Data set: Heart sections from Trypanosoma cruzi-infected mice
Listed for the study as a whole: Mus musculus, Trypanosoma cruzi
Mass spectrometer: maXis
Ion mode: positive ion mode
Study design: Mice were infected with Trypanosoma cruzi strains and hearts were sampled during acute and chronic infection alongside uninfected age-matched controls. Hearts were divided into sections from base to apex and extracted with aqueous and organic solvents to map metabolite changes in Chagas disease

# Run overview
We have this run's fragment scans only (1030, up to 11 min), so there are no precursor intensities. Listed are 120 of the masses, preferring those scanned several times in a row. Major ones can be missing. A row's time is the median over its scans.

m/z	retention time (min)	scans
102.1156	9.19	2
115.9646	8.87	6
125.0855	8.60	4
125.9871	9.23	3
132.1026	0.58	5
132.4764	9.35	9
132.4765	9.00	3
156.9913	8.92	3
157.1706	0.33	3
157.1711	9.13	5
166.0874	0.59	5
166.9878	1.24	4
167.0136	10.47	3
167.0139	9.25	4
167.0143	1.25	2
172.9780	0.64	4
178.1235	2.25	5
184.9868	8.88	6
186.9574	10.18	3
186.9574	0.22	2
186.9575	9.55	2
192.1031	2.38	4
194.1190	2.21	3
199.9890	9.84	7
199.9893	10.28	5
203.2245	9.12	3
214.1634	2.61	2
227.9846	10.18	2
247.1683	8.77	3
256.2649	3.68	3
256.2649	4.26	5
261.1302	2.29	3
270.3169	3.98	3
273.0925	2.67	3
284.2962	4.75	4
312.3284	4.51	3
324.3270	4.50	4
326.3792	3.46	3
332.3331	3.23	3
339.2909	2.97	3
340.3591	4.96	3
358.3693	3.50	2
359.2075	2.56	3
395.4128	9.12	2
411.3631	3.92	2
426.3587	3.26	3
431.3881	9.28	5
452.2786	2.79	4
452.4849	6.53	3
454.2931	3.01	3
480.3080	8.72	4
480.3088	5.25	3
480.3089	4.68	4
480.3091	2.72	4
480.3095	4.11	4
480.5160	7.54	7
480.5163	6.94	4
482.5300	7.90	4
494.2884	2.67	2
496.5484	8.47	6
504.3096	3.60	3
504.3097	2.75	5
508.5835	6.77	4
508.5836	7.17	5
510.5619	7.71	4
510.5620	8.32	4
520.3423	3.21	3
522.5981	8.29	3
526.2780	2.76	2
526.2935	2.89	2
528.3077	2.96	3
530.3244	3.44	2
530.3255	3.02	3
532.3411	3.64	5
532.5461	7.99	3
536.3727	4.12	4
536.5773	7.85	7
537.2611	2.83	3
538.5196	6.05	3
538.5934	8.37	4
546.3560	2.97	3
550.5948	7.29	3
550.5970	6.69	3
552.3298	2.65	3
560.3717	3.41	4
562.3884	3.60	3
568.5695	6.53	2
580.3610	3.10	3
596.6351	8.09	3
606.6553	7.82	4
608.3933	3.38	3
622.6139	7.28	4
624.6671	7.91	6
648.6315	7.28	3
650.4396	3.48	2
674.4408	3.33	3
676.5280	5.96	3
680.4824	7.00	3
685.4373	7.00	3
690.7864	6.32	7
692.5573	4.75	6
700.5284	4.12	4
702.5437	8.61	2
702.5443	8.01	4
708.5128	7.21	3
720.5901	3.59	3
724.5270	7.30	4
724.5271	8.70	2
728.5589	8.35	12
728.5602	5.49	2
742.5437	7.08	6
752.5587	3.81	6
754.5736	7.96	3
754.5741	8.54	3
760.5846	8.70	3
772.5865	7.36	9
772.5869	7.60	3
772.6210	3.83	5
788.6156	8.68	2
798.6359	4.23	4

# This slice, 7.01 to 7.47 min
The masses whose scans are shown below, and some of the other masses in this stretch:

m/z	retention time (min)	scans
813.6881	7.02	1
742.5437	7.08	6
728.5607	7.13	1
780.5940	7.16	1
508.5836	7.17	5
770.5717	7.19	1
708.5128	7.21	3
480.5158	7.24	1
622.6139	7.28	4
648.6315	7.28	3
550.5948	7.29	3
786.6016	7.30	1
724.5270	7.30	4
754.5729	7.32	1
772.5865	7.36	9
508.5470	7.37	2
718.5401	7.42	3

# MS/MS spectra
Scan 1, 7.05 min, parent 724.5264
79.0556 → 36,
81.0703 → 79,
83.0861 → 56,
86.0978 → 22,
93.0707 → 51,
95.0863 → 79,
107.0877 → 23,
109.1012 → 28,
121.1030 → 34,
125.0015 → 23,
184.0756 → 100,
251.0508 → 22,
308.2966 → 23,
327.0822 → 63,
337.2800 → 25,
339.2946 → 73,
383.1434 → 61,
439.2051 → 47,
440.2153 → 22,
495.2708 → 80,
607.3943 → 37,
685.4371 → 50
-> Peaks explained: 95.0863 C7H11+, 93.0707 C7H9+, 83.0861 C6H11+, 81.0703 C6H9+. Ion formula probably C41H75NO7P+.

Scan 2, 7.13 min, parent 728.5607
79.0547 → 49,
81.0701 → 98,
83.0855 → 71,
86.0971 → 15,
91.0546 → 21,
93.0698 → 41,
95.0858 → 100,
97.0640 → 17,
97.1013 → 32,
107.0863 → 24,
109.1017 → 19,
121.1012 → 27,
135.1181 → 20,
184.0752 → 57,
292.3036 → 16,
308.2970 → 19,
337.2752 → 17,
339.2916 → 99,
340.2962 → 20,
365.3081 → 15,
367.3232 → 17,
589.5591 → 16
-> The ion is C41H79NO7P+.

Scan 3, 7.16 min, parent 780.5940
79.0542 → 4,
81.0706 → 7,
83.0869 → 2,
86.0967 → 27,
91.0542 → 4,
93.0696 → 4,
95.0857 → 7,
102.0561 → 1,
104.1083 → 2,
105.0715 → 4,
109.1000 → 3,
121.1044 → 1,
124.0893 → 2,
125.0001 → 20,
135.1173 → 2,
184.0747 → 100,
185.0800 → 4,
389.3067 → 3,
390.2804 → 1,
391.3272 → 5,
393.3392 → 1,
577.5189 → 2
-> Ion formula probably C45H83NO7P+. Likely class: Glycerophospholipids.

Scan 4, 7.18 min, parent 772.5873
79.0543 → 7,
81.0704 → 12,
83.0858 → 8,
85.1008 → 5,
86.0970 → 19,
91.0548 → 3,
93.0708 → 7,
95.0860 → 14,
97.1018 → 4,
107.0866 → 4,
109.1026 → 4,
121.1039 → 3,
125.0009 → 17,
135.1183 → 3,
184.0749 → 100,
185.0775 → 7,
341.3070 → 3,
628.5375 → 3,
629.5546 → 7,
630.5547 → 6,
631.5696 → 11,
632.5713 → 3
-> The ion is C43H83NO8P+.

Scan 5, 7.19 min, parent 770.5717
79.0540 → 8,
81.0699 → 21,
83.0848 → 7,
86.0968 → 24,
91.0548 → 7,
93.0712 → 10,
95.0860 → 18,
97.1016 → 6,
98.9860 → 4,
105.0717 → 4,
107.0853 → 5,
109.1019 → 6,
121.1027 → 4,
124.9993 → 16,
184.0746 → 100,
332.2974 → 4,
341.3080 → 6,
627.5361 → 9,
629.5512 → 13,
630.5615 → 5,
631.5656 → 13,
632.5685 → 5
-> Peaks explained: 95.0860 C7H11+, 86.0968 C5H12N+, 81.0699 C6H9+. The ion is C43H81NO8P+. Likely class: Glycerophospholipids.

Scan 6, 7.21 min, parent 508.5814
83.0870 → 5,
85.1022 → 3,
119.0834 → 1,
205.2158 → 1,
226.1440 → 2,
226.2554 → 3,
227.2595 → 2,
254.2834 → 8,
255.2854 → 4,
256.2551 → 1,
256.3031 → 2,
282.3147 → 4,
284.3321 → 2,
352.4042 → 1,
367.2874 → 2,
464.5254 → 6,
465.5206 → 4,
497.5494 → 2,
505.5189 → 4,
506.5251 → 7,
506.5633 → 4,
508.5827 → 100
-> Ion formula probably C35H74N+. The call may need more than this one scan.

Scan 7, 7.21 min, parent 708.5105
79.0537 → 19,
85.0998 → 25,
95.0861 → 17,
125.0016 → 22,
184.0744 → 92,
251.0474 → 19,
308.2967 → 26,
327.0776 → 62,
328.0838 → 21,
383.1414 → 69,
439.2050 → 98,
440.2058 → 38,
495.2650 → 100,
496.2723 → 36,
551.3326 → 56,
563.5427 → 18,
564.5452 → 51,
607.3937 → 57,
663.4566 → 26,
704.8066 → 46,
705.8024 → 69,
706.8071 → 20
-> Precursor loses C2H7N to 663.4566. Low-mass fragments fit 95.0861 C7H11+. Ranked ion formulas (unconfirmed): C37H76NO7P2+ 0.21.

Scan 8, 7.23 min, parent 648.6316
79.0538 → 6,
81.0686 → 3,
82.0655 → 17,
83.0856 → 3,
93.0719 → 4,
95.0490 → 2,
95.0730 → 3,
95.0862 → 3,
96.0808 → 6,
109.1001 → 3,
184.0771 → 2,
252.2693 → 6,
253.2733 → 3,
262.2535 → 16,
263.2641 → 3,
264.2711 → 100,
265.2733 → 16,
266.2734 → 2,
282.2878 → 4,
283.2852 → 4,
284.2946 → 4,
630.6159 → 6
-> Likely formula C42H81NO3 ([M+H]+, ion C42H82NO3+).

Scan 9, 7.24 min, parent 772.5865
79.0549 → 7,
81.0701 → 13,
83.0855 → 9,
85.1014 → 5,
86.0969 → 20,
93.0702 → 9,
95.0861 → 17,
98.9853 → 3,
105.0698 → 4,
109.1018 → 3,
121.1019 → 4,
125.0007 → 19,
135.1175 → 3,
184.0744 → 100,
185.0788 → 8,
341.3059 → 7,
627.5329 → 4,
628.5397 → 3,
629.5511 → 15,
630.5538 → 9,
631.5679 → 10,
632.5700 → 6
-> The ion is C43H83NO8P+.

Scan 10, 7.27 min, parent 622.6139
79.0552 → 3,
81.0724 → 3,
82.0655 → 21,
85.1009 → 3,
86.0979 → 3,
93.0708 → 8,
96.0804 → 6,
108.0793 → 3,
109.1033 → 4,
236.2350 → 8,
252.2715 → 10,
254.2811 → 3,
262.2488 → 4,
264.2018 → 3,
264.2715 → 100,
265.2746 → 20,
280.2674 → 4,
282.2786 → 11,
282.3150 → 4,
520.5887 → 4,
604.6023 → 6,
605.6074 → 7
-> Level 3: Cer 18:1;O2/22:0 | C40H79NO3 | [M+H]+.

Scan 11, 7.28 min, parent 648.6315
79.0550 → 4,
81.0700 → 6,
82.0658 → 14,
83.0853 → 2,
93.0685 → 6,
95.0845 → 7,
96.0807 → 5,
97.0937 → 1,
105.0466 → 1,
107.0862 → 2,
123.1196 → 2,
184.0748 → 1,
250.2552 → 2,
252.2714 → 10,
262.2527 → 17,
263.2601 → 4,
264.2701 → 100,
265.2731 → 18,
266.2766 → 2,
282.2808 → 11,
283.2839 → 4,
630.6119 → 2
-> ceramide; Cer 18:1;O2/24:1; C42H81NO3; [M+H]+. Double-bond positions are not determined.

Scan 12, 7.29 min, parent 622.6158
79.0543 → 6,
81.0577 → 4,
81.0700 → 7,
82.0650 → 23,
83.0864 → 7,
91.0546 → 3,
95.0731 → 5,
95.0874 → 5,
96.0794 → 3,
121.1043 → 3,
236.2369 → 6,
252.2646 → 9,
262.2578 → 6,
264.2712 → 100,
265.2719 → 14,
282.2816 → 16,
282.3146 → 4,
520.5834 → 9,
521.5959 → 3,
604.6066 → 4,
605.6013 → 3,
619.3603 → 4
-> Fragment formulas: 282.2816 C18H36NO+, 264.2712 C18H34N+, 82.0650 C5H8N+. Cer 18:1;O2/22:0, C40H79NO3, [M+H]+; ceramide by its class-specific fragments.

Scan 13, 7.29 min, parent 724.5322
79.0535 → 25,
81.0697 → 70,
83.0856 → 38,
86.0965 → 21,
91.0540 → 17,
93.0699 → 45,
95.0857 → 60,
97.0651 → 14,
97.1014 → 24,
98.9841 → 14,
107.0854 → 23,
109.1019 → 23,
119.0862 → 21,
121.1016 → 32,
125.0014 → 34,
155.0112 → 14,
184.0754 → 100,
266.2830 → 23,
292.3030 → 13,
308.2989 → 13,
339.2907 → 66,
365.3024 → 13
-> Ion formula probably C41H75NO7P+.

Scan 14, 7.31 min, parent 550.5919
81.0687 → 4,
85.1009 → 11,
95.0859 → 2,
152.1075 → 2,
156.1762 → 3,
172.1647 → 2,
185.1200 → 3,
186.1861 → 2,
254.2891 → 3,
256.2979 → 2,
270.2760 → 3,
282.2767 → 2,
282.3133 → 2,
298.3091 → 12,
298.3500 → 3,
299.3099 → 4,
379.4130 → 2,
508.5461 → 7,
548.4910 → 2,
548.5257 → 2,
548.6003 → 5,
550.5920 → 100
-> Precursor loses C3H6 to 508.5461. Ion formula probably C37H76NO+.

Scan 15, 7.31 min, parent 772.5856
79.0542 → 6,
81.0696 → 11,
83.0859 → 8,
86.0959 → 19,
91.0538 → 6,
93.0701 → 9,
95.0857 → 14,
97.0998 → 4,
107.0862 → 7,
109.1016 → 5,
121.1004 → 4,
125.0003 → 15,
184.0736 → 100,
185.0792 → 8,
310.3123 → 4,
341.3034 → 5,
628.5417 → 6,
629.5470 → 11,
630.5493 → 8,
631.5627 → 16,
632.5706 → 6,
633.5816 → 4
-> The ion is C43H83NO8P+.

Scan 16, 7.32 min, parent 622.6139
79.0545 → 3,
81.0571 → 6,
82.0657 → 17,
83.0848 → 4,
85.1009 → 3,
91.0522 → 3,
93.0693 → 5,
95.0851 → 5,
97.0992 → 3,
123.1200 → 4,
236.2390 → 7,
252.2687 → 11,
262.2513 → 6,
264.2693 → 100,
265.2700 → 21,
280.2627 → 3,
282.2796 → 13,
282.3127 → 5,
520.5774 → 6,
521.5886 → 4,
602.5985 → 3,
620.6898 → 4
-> The fragments point to ceramide: Cer 18:1;O2/22:0, C40H79NO3, [M+H]+.

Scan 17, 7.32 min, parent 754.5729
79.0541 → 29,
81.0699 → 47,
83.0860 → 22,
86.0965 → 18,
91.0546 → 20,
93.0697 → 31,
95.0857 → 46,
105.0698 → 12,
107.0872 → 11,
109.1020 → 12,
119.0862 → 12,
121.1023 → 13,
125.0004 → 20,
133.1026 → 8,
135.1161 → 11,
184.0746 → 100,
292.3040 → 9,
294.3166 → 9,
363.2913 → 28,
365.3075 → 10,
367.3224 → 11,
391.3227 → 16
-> Fragment formulas: 95.0857 C7H11+, 81.0699 C6H9+. The ion is C43H81NO7P+. Likely class: Glycerophospholipids.

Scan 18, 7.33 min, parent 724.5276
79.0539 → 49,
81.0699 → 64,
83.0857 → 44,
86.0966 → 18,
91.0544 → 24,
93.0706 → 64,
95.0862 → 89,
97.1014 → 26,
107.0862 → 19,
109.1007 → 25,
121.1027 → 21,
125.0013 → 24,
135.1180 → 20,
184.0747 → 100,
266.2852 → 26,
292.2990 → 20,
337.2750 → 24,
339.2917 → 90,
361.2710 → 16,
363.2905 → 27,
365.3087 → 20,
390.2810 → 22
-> Fragment formulas: 339.2917 C21H39O3+, 95.0862 C7H11+, 93.0706 C7H9+, 81.0699 C6H9+. Ion formula probably C41H75NO7P+.

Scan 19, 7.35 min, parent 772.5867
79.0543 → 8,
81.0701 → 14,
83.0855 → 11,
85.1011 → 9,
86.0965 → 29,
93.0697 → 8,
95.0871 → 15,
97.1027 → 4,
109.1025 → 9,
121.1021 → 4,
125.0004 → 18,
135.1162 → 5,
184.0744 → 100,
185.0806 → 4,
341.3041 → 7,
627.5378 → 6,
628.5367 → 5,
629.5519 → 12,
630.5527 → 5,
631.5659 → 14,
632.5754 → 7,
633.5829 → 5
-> Assigned product ions: 631.5659 C41H75O4+, 95.0871 C7H11+, 86.0965 C5H12N+, 81.0701 C6H9+. The ion is C43H83NO8P+. Likely class: Glycerophospholipids.

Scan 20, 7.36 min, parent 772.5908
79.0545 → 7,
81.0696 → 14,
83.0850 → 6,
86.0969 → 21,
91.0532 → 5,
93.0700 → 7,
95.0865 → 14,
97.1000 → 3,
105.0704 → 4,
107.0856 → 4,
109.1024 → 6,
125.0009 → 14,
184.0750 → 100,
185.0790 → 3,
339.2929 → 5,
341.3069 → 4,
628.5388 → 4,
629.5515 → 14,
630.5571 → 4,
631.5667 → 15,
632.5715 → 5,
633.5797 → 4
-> Fragments: 631.5667 C41H75O4+, 629.5515 C41H73O4+, 95.0865 C7H11+, 86.0969 C5H12N+. The ion is C43H83NO8P+. Likely class: Glycerophospholipids.

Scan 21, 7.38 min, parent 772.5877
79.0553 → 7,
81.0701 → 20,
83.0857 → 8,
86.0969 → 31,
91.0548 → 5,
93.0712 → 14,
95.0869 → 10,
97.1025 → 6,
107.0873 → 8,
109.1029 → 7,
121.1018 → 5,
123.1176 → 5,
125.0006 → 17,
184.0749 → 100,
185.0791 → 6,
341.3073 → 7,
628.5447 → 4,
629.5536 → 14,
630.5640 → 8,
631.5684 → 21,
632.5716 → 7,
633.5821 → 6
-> Precursor loses C2H8NO4P to 631.5684. Ion formula probably C43H83NO8P+. Likely class: Glycerophospholipids. This scan alone may not settle the call.

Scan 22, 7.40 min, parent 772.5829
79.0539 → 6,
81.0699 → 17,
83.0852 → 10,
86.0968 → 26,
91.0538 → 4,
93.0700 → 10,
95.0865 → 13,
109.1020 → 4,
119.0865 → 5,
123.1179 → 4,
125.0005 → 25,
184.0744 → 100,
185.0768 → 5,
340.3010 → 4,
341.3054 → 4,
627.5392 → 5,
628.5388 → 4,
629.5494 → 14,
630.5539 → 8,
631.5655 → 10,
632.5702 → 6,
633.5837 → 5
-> Assigned product ions: 95.0865 C7H11+, 86.0968 C5H12N+, 83.0852 C6H11+, 81.0699 C6H9+. The ion is C43H83NO8P+.

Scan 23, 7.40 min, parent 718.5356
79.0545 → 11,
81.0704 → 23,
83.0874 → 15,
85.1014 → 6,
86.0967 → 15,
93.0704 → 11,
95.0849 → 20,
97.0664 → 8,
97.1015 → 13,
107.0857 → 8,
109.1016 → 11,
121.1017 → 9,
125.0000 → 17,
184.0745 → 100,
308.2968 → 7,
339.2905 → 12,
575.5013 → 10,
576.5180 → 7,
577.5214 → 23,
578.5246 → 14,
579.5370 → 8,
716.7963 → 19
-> Precursor loses C2H8NO4P to 577.5214. The ion is C39H77NO8P+. Likely class: Glycerophospholipids. This scan alone may not settle the call.

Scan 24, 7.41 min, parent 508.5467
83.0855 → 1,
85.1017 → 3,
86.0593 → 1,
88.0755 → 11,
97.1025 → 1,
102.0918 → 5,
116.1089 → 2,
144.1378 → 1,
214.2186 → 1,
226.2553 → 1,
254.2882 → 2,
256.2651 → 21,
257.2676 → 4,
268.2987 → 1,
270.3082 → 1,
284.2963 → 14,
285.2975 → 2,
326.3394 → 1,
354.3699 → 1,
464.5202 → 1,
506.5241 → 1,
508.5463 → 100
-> [M+H]+ of C34H69NO; a weak lead is N-octadecylhexadecanamide, CCCCCCCCCCCCCCCCCCNC(=O)CCCCCCCCCCCCCCC or something close to it. Likely class: Fatty Acyls.

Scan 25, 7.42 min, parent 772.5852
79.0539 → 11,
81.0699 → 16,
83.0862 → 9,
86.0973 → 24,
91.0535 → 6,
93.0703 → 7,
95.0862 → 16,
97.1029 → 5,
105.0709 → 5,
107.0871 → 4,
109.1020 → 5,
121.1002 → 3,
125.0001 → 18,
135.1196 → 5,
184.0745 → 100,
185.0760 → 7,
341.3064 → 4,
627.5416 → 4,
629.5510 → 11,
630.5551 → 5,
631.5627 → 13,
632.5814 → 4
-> Fragments: 95.0862 C7H11+, 86.0973 C5H12N+. The ion is C43H83NO8P+.

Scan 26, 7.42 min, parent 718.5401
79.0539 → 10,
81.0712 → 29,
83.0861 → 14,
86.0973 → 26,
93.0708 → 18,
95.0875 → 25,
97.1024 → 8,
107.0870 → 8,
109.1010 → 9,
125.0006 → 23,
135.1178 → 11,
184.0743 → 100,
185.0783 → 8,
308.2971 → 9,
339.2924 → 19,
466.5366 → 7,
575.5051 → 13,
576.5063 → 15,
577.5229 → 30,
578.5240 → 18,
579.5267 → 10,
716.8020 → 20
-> Assigned product ions: 578.5240 C33H73NO4P+, 577.5229 C37H69O4+, 339.2924 C21H39O3+, 93.0708 C7H9+, 86.0973 C5H12N+, 81.0712 C6H9+. The ion is C39H77NO8P+. Likely class: Glycerophospholipids.

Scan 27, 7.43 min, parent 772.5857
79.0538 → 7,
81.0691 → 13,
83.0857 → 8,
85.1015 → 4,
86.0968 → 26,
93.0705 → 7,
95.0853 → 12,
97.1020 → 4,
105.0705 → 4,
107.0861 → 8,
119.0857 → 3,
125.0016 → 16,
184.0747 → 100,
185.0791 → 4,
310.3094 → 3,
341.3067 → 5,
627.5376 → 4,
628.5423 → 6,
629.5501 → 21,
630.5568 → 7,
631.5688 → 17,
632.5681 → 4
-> The ion is C43H83NO8P+.

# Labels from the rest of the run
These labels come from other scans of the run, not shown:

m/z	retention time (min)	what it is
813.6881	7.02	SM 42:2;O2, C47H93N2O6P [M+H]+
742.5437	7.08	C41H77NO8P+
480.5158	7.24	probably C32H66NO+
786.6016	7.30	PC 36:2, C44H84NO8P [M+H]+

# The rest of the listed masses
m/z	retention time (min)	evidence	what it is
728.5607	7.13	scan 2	C41H79NO7P+
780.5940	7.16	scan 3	tentatively C45H83NO7P+
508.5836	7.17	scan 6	tentatively C35H74N+
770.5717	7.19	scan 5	C43H81NO8P+
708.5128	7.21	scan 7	no label
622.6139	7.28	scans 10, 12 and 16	Cer 18:1;O2/22:0, C40H79NO3 [M+H]+
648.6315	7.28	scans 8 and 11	Cer 18:1;O2/24:1, C42H81NO3 [M+H]+
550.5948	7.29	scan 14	tentatively C37H76NO+
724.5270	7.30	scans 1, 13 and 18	tentatively C41H75NO7P+
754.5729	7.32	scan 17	C43H81NO7P+
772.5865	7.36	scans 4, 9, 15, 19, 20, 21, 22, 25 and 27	C43H83NO8P+
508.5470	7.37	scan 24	tentatively N-octadecylhexadecanamide or an isomer, C34H69NO [M+H]+
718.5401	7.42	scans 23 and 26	probably C39H77NO8P+